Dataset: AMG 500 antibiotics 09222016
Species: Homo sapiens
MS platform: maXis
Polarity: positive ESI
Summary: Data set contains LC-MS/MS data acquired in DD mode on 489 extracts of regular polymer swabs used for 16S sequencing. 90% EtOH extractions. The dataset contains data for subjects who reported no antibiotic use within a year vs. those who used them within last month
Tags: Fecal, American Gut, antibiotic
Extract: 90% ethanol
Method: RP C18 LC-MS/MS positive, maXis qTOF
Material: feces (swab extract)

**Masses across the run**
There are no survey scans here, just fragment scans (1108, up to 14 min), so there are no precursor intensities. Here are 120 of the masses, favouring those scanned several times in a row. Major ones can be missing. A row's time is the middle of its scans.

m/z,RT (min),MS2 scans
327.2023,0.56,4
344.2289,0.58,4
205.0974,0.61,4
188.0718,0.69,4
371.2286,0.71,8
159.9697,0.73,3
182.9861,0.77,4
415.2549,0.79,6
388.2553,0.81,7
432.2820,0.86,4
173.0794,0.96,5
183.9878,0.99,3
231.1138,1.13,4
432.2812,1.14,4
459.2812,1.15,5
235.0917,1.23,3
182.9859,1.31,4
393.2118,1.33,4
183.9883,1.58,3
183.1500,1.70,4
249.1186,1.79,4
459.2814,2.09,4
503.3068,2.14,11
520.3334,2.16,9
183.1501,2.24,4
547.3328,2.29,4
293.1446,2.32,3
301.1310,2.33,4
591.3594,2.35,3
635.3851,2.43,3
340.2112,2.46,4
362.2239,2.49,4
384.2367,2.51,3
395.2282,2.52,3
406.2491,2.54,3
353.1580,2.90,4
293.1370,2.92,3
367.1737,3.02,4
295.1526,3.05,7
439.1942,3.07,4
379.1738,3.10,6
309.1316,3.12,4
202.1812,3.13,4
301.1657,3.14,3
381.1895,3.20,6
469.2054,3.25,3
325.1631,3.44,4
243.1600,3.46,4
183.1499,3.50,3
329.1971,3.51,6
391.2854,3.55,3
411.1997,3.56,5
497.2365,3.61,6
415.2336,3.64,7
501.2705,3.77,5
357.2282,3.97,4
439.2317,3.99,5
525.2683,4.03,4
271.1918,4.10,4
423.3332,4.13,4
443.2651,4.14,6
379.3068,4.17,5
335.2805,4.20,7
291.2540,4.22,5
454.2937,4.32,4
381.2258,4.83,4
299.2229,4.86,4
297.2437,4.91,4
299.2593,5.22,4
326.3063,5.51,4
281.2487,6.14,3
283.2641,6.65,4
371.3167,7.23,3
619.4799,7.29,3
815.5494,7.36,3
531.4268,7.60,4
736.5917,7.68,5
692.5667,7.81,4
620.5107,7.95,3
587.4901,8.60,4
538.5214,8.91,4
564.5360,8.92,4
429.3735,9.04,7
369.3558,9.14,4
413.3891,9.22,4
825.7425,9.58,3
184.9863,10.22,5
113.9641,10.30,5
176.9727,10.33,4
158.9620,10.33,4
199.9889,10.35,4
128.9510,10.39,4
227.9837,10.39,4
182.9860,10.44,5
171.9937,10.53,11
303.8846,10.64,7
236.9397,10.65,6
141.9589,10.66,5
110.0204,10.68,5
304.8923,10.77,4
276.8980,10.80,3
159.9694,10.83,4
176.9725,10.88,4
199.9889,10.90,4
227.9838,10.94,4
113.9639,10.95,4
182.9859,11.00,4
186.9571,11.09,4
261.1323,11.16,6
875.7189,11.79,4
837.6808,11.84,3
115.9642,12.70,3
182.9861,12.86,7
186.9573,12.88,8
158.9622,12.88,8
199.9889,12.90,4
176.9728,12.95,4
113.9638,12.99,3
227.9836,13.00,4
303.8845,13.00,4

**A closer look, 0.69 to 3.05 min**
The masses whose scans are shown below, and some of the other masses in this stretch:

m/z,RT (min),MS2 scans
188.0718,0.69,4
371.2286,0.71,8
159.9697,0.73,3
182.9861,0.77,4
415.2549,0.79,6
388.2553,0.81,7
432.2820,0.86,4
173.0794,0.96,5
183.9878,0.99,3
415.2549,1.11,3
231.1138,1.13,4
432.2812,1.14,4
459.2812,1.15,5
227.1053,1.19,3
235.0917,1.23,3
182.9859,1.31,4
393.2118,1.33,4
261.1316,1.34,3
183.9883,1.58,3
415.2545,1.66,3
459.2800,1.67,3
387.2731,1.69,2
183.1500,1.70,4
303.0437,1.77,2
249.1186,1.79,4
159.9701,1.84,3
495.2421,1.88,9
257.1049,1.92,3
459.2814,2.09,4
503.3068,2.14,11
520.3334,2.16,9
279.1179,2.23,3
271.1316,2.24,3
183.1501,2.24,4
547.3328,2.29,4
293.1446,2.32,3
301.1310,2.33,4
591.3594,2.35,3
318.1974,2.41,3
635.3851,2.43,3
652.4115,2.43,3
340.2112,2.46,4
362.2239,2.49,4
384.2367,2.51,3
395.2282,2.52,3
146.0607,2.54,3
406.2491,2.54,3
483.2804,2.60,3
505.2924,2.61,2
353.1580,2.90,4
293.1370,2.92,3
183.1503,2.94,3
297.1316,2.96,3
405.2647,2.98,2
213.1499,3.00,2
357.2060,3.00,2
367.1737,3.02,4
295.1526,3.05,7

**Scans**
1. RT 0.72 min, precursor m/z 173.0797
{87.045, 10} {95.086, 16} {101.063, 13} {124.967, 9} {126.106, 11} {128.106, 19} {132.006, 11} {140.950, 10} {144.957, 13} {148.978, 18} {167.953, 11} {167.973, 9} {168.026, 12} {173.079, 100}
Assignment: The ion at 87.045 would be the monomer if this is a proton-bound dimer. By mass alone: 95.086 C7H11+.

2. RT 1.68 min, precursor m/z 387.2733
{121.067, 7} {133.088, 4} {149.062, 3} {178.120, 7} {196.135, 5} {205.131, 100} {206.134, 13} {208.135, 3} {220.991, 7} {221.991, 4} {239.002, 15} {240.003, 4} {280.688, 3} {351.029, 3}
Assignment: Ion formula probably C20H36N4NaO2+. This scan alone may not settle the call.
Annotated peaks: 178.120 C9H17NNaO+; 196.135 C11H18NO2+; 205.131 C10H18N2NaO+

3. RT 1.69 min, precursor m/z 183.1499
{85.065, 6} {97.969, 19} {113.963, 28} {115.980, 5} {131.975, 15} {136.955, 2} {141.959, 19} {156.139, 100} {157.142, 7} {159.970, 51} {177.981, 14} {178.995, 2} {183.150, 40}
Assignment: Ion C10H19N2O+, likely [M+H]+ of C10H18N2O; structure open. Some main peaks are unassigned, so the spectrum may be mixed.

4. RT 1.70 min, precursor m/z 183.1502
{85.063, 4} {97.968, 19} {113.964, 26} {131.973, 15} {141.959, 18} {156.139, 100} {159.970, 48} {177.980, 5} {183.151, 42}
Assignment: Ion C10H19N2O+, likely [M+H]+ of C10H18N2O; structure open.

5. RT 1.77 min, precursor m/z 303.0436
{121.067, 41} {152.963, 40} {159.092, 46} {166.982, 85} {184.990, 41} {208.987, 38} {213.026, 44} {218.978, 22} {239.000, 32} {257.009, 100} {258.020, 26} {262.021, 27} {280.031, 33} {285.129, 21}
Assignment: Unassigned.

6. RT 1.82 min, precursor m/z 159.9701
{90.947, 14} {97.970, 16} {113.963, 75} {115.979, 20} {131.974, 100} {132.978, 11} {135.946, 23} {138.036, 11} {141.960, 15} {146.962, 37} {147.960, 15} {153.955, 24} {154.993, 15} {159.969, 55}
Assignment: Reads as inorganic or metal-containing ion.

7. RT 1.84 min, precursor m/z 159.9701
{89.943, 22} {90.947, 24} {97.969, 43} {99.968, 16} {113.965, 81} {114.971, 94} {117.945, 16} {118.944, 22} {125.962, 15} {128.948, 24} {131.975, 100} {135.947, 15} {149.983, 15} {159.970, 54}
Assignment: Reads as inorganic or metal-containing ion.

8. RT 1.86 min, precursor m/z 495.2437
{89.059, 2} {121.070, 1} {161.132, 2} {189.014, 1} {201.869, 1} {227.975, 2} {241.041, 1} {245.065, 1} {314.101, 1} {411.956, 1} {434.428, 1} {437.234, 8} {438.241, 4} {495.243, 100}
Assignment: By mass alone: 161.132 C12H17+, 89.059 C4H9O2+.

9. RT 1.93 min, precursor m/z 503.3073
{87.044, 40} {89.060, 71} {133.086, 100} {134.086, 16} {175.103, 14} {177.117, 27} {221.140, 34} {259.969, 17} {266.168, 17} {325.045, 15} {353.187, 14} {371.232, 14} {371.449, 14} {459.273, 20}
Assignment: [M+H]+ of C22H46O12, probably undecaethylene glycol, OCCOCCOCCOCCOCCOCCOCCOCCOCCOCCOCCO.

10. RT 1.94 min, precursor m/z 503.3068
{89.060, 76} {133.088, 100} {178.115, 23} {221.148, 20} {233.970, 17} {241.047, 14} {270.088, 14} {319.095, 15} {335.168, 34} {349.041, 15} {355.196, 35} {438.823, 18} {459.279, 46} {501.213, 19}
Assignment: Ion formula probably C22H47O12+. Some main peaks are unassigned, so the spectrum may be mixed.

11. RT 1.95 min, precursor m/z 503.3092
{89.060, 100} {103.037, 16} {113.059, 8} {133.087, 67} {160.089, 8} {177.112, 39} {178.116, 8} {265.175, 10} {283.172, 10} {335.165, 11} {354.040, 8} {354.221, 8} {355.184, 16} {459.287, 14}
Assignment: [M+H]+ of C22H46O12, probably undecaethylene glycol, OCCOCCOCCOCCOCCOCCOCCOCCOCCOCCOCCO. Class: Organooxygen compounds.
Structure candidates for C22H46O12 [M+H]+, most likely first: undecaethylene glycol, OCCOCCOCCOCCOCCOCCOCCOCCOCCOCCOCCO: 0.82; not listed: 0.18
Annotated peaks: 89.060 C4H9O2+ (piece *CCOCCO); 113.059 C6H9O2+; 133.087 C6H13O3+ (piece *CCOCCOCCO); 177.112 C8H17O4+ (piece *CCOCCOCCOCCO)

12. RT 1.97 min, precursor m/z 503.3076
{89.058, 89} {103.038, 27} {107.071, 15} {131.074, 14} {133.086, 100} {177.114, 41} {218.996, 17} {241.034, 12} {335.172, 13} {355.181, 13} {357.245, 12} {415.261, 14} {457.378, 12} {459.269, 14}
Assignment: [M+H]+ of C22H46O12, probably undecaethylene glycol, OCCOCCOCCOCCOCCOCCOCCOCCOCCOCCOCCO.

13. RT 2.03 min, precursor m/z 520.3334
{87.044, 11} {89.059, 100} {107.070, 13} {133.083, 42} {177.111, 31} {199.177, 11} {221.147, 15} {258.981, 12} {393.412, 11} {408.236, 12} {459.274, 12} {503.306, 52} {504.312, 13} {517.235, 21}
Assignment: Elutes with scan 9, and together they fit one molecule, C22H46O12, as [M+H]+ there and [M+NH4]+ here. [M+NH4]+ of C22H46O12, probably undecaethylene glycol, OCCOCCOCCOCCOCCOCCOCCOCCOCCOCCOCCO. Class: Organooxygen compounds.
Structure candidates for C22H46O12 [M+NH4]+, most likely first: undecaethylene glycol, OCCOCCOCCOCCOCCOCCOCCOCCOCCOCCOCCO: 0.83; not listed: 0.17
Annotated peaks: 87.044 C4H7O2+; 89.059 C4H9O2+ (piece *CCOCCO); 107.070 C4H11O3+ (piece *OCCOCCO); 503.306 C22H47O12+ loss of NH3

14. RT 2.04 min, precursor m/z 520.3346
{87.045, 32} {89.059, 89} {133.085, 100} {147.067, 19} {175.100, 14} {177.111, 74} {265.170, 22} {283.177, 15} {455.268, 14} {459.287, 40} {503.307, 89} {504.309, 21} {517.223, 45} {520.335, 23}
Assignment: Appears at about the same time as scan 9, and the two masses fit one molecule, C22H46O12, as [M+H]+ there and [M+NH4]+ here. [M+NH4]+ of C22H46O12, probably undecaethylene glycol, OCCOCCOCCOCCOCCOCCOCCOCCOCCOCCOCCO.

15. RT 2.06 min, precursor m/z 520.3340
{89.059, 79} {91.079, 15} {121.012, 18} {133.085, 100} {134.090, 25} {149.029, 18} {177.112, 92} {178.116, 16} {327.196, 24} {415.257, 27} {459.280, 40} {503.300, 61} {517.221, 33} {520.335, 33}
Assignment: Comes out with scan 9, and together they fit one molecule, C22H46O12, as [M+H]+ there and [M+NH4]+ here. That would make the ion C22H50NO12+.

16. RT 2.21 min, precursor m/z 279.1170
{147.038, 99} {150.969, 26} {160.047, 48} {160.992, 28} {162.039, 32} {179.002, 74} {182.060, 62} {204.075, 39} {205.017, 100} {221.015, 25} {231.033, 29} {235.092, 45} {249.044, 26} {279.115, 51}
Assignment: No annotation.

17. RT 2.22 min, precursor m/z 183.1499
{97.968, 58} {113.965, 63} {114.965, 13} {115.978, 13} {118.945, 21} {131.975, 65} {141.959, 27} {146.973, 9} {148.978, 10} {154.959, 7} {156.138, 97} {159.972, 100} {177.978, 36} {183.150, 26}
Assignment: Composition C10H19N2O+; not identified further. This scan alone may not settle the call. Some main peaks are unassigned, so the spectrum may be mixed.

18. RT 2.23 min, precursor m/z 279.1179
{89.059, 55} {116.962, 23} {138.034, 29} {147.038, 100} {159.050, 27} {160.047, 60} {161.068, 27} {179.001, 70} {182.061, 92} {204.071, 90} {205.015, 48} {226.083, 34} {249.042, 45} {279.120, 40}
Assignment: By mass alone: 89.059 C4H9O2+.

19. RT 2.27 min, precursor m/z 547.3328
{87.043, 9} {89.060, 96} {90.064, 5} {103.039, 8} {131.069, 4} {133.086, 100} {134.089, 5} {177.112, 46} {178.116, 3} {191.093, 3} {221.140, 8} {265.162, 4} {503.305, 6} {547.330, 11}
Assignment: Tentatively dodecaethylene glycol, OCCOCCOCCOCCOCCOCCOCCOCCOCCOCCOCCOCCO (C24H50O13, [M+H]+). Class: Organooxygen compounds.
Structure candidates for C24H50O13 [M+H]+, most likely first: dodecaethylene glycol, OCCOCCOCCOCCOCCOCCOCCOCCOCCOCCOCCOCCO: 0.70; not listed: 0.30
Annotated peaks: 87.043 C4H7O2+; 89.060 C4H9O2+; 103.039 C4H7O3+; 133.086 C6H13O3+; 177.112 C8H17O4+; 221.140 C10H21O5+; 503.305 C22H47O12+ loss of C2H4O; 547.330 C24H51O13+ (precursor)

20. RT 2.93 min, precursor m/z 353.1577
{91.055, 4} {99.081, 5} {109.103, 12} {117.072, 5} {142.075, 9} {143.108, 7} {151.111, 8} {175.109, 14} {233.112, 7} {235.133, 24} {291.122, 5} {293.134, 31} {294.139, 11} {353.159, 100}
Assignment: Ion formula probably C16H26NaO7+.

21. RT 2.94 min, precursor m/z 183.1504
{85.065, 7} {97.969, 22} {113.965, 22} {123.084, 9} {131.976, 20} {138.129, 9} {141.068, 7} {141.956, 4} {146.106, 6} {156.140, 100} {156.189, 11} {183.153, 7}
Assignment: Composition C10H19N2O+; not identified further. This scan alone may not settle the call. Some main peaks are unassigned, so the spectrum may be mixed.

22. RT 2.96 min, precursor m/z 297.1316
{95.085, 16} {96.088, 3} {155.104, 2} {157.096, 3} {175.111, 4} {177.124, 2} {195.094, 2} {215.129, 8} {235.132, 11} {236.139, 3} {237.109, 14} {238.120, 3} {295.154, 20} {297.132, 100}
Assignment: Ion C13H22NaO6+, likely [M+Na]+ of C13H22O6; structure open.
Structure candidates for C13H22O6 [M+Na]+, most likely first: 2,2-bis(acetyloxymethyl)pentyl acetate, CCCC(COC(C)=O)(COC(C)=O)COC(C)=O: 0.24; CCCCC(OC(C)=O)C(COC(C)=O)OC(C)=O (in silico): 0.04; 4,7-diacetyloxyheptyl acetate, CC(=O)OCCCC(CCCOC(C)=O)OC(C)=O: 0.04; (3,5-diacetyloxy-2,4-dimethylpentyl) acetate, CC(=O)OCC(C)C(OC(C)=O)C(C)COC(C)=O: 0.03; not listed: 0.65
Annotated peaks: 95.085 C7H11+; 155.104 C7H16NaO2+; 175.111 C10H16NaO+; 215.129 C11H19O4+ loss of C2H3NaO2; 235.132 C12H20NaO3+ loss of CH2O3; 237.109 C11H18NaO4+ loss of C2H4O2; 238.120 C13H18O4+•; 297.132 C13H22NaO6+ (precursor)

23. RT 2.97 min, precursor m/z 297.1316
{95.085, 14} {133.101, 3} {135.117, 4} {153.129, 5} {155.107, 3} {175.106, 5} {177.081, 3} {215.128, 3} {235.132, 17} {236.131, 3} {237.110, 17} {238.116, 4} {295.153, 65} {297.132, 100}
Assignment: Composition C13H22NaO6+; not identified further. This scan alone may not settle the call.

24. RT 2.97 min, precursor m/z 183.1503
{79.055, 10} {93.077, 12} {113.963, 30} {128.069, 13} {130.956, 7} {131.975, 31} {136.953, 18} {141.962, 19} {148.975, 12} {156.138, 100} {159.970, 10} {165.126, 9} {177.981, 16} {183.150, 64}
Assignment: Ion C10H19N2O+, likely [M+H]+ of C10H18N2O; structure open.

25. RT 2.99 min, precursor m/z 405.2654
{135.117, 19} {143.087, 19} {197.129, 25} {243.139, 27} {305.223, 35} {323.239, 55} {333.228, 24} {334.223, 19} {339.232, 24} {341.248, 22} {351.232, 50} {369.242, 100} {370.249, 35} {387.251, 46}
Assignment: Ion C24H37O5+, likely [M+H]+ of C24H36O5; structure open.

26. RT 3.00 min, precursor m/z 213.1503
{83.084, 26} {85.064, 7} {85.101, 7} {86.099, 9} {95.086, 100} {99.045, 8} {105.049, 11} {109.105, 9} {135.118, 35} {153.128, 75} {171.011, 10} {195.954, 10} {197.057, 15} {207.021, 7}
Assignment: Composition C12H21O3+; not identified further. This scan alone may not settle the call.
Annotated peaks: 85.064 C5H9O+; 85.101 C6H13+; 95.086 C7H11+; 99.045 C5H7O2+; 153.128 C10H17O+ loss of C2H4O2

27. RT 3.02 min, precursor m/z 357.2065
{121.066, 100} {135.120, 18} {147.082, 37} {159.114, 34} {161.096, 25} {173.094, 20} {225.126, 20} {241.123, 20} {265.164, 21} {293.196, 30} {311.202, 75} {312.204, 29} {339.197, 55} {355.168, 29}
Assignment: Composition C22H29O4+; not identified further. This scan alone may not settle the call.

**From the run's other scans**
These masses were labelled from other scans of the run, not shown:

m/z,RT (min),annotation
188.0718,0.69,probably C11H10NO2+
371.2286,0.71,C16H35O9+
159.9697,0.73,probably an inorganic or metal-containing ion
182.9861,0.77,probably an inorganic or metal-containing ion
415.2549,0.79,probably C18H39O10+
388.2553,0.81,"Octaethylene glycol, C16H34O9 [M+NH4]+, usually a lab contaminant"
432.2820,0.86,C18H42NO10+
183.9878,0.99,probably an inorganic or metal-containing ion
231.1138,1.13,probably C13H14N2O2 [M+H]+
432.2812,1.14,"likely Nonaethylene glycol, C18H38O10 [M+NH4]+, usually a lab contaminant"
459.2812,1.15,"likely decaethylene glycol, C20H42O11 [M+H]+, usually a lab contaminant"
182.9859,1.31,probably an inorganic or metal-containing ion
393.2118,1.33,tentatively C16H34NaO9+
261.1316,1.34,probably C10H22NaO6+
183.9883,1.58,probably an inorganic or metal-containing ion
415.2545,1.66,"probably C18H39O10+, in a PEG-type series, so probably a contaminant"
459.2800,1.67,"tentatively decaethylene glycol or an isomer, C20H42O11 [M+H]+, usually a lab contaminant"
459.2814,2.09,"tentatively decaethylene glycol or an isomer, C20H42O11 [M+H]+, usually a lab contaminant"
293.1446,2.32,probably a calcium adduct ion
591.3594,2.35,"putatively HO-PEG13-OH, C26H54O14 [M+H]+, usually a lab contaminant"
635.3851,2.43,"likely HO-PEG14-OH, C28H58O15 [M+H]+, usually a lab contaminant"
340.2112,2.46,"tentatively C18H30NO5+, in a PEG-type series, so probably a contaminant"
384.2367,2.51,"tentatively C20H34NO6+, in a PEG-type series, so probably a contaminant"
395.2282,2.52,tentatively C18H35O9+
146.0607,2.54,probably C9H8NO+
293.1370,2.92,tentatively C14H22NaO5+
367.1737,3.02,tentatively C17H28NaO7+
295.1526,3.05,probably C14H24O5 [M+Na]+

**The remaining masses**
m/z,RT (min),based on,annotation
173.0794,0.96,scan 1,unknown
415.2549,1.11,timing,"probably [M+H]+ of the molecule that gives 432.2812 (likely Nonaethylene glycol), usually a lab contaminant"
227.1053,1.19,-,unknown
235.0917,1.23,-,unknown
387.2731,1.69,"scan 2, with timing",probably [2M+Na]+ of the molecule that gives 183.1500 (C10H18N2O)
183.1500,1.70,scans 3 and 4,probably C10H18N2O [M+H]+ (the spectrum may be mixed)
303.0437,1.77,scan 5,unknown
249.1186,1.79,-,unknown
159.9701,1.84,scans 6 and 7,probably an inorganic or metal-containing ion
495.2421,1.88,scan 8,unknown
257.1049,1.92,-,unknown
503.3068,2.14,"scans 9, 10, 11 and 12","likely undecaethylene glycol, C22H46O12 [M+H]+, usually a lab contaminant"
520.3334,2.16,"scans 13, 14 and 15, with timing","probably [M+NH4]+ of the molecule that gives 503.3068 (likely undecaethylene glycol), usually a lab contaminant"
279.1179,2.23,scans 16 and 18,unknown
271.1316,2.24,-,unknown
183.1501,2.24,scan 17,probably C10H19N2O+ (the spectrum may be mixed)
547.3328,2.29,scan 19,"tentatively dodecaethylene glycol, C24H50O13 [M+H]+, usually a lab contaminant"
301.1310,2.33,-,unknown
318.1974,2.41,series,"probably a PEG-type polymer or detergent, one of a series with steps of C2H4O"
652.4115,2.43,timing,"probably [M+NH4]+ of the molecule that gives 635.3851 (likely HO-PEG14-OH), usually a lab contaminant"
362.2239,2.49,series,"probably a PEG-type polymer or detergent, one of a series with steps of C2H4O"
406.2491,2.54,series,"probably a PEG-type polymer or detergent, one of a series with steps of C2H4O"
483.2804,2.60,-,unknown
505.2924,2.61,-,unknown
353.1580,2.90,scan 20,tentatively C16H26NaO7+
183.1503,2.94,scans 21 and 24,probably C10H18N2O [M+H]+
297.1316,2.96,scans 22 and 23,probably C13H22O6 [M+Na]+
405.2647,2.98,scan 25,probably C24H36O5 [M+H]+
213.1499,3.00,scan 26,probably C12H21O3+
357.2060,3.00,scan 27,probably C22H29O4+

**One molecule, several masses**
- At 1.14 min, 2 masses probably come from one molecule, likely Nonaethylene glycol (C18H38O10), usually a lab contaminant: 432.2812 [M+NH4]+ and 415.2549 [M+H]+.
- At 1.70 min, 2 masses probably come from one molecule, C10H18N2O: 183.1500 [M+H]+ and 387.2731 [2M+Na]+.
- At 2.14 min, 2 masses probably come from one molecule, likely undecaethylene glycol (C22H46O12), usually a lab contaminant: 503.3068 [M+H]+ and 520.3334 [M+NH4]+.
- At 2.43 min, 2 masses probably come from one molecule, likely HO-PEG14-OH (C28H58O15), usually a lab contaminant: 635.3851 [M+H]+ and 652.4115 [M+NH4]+.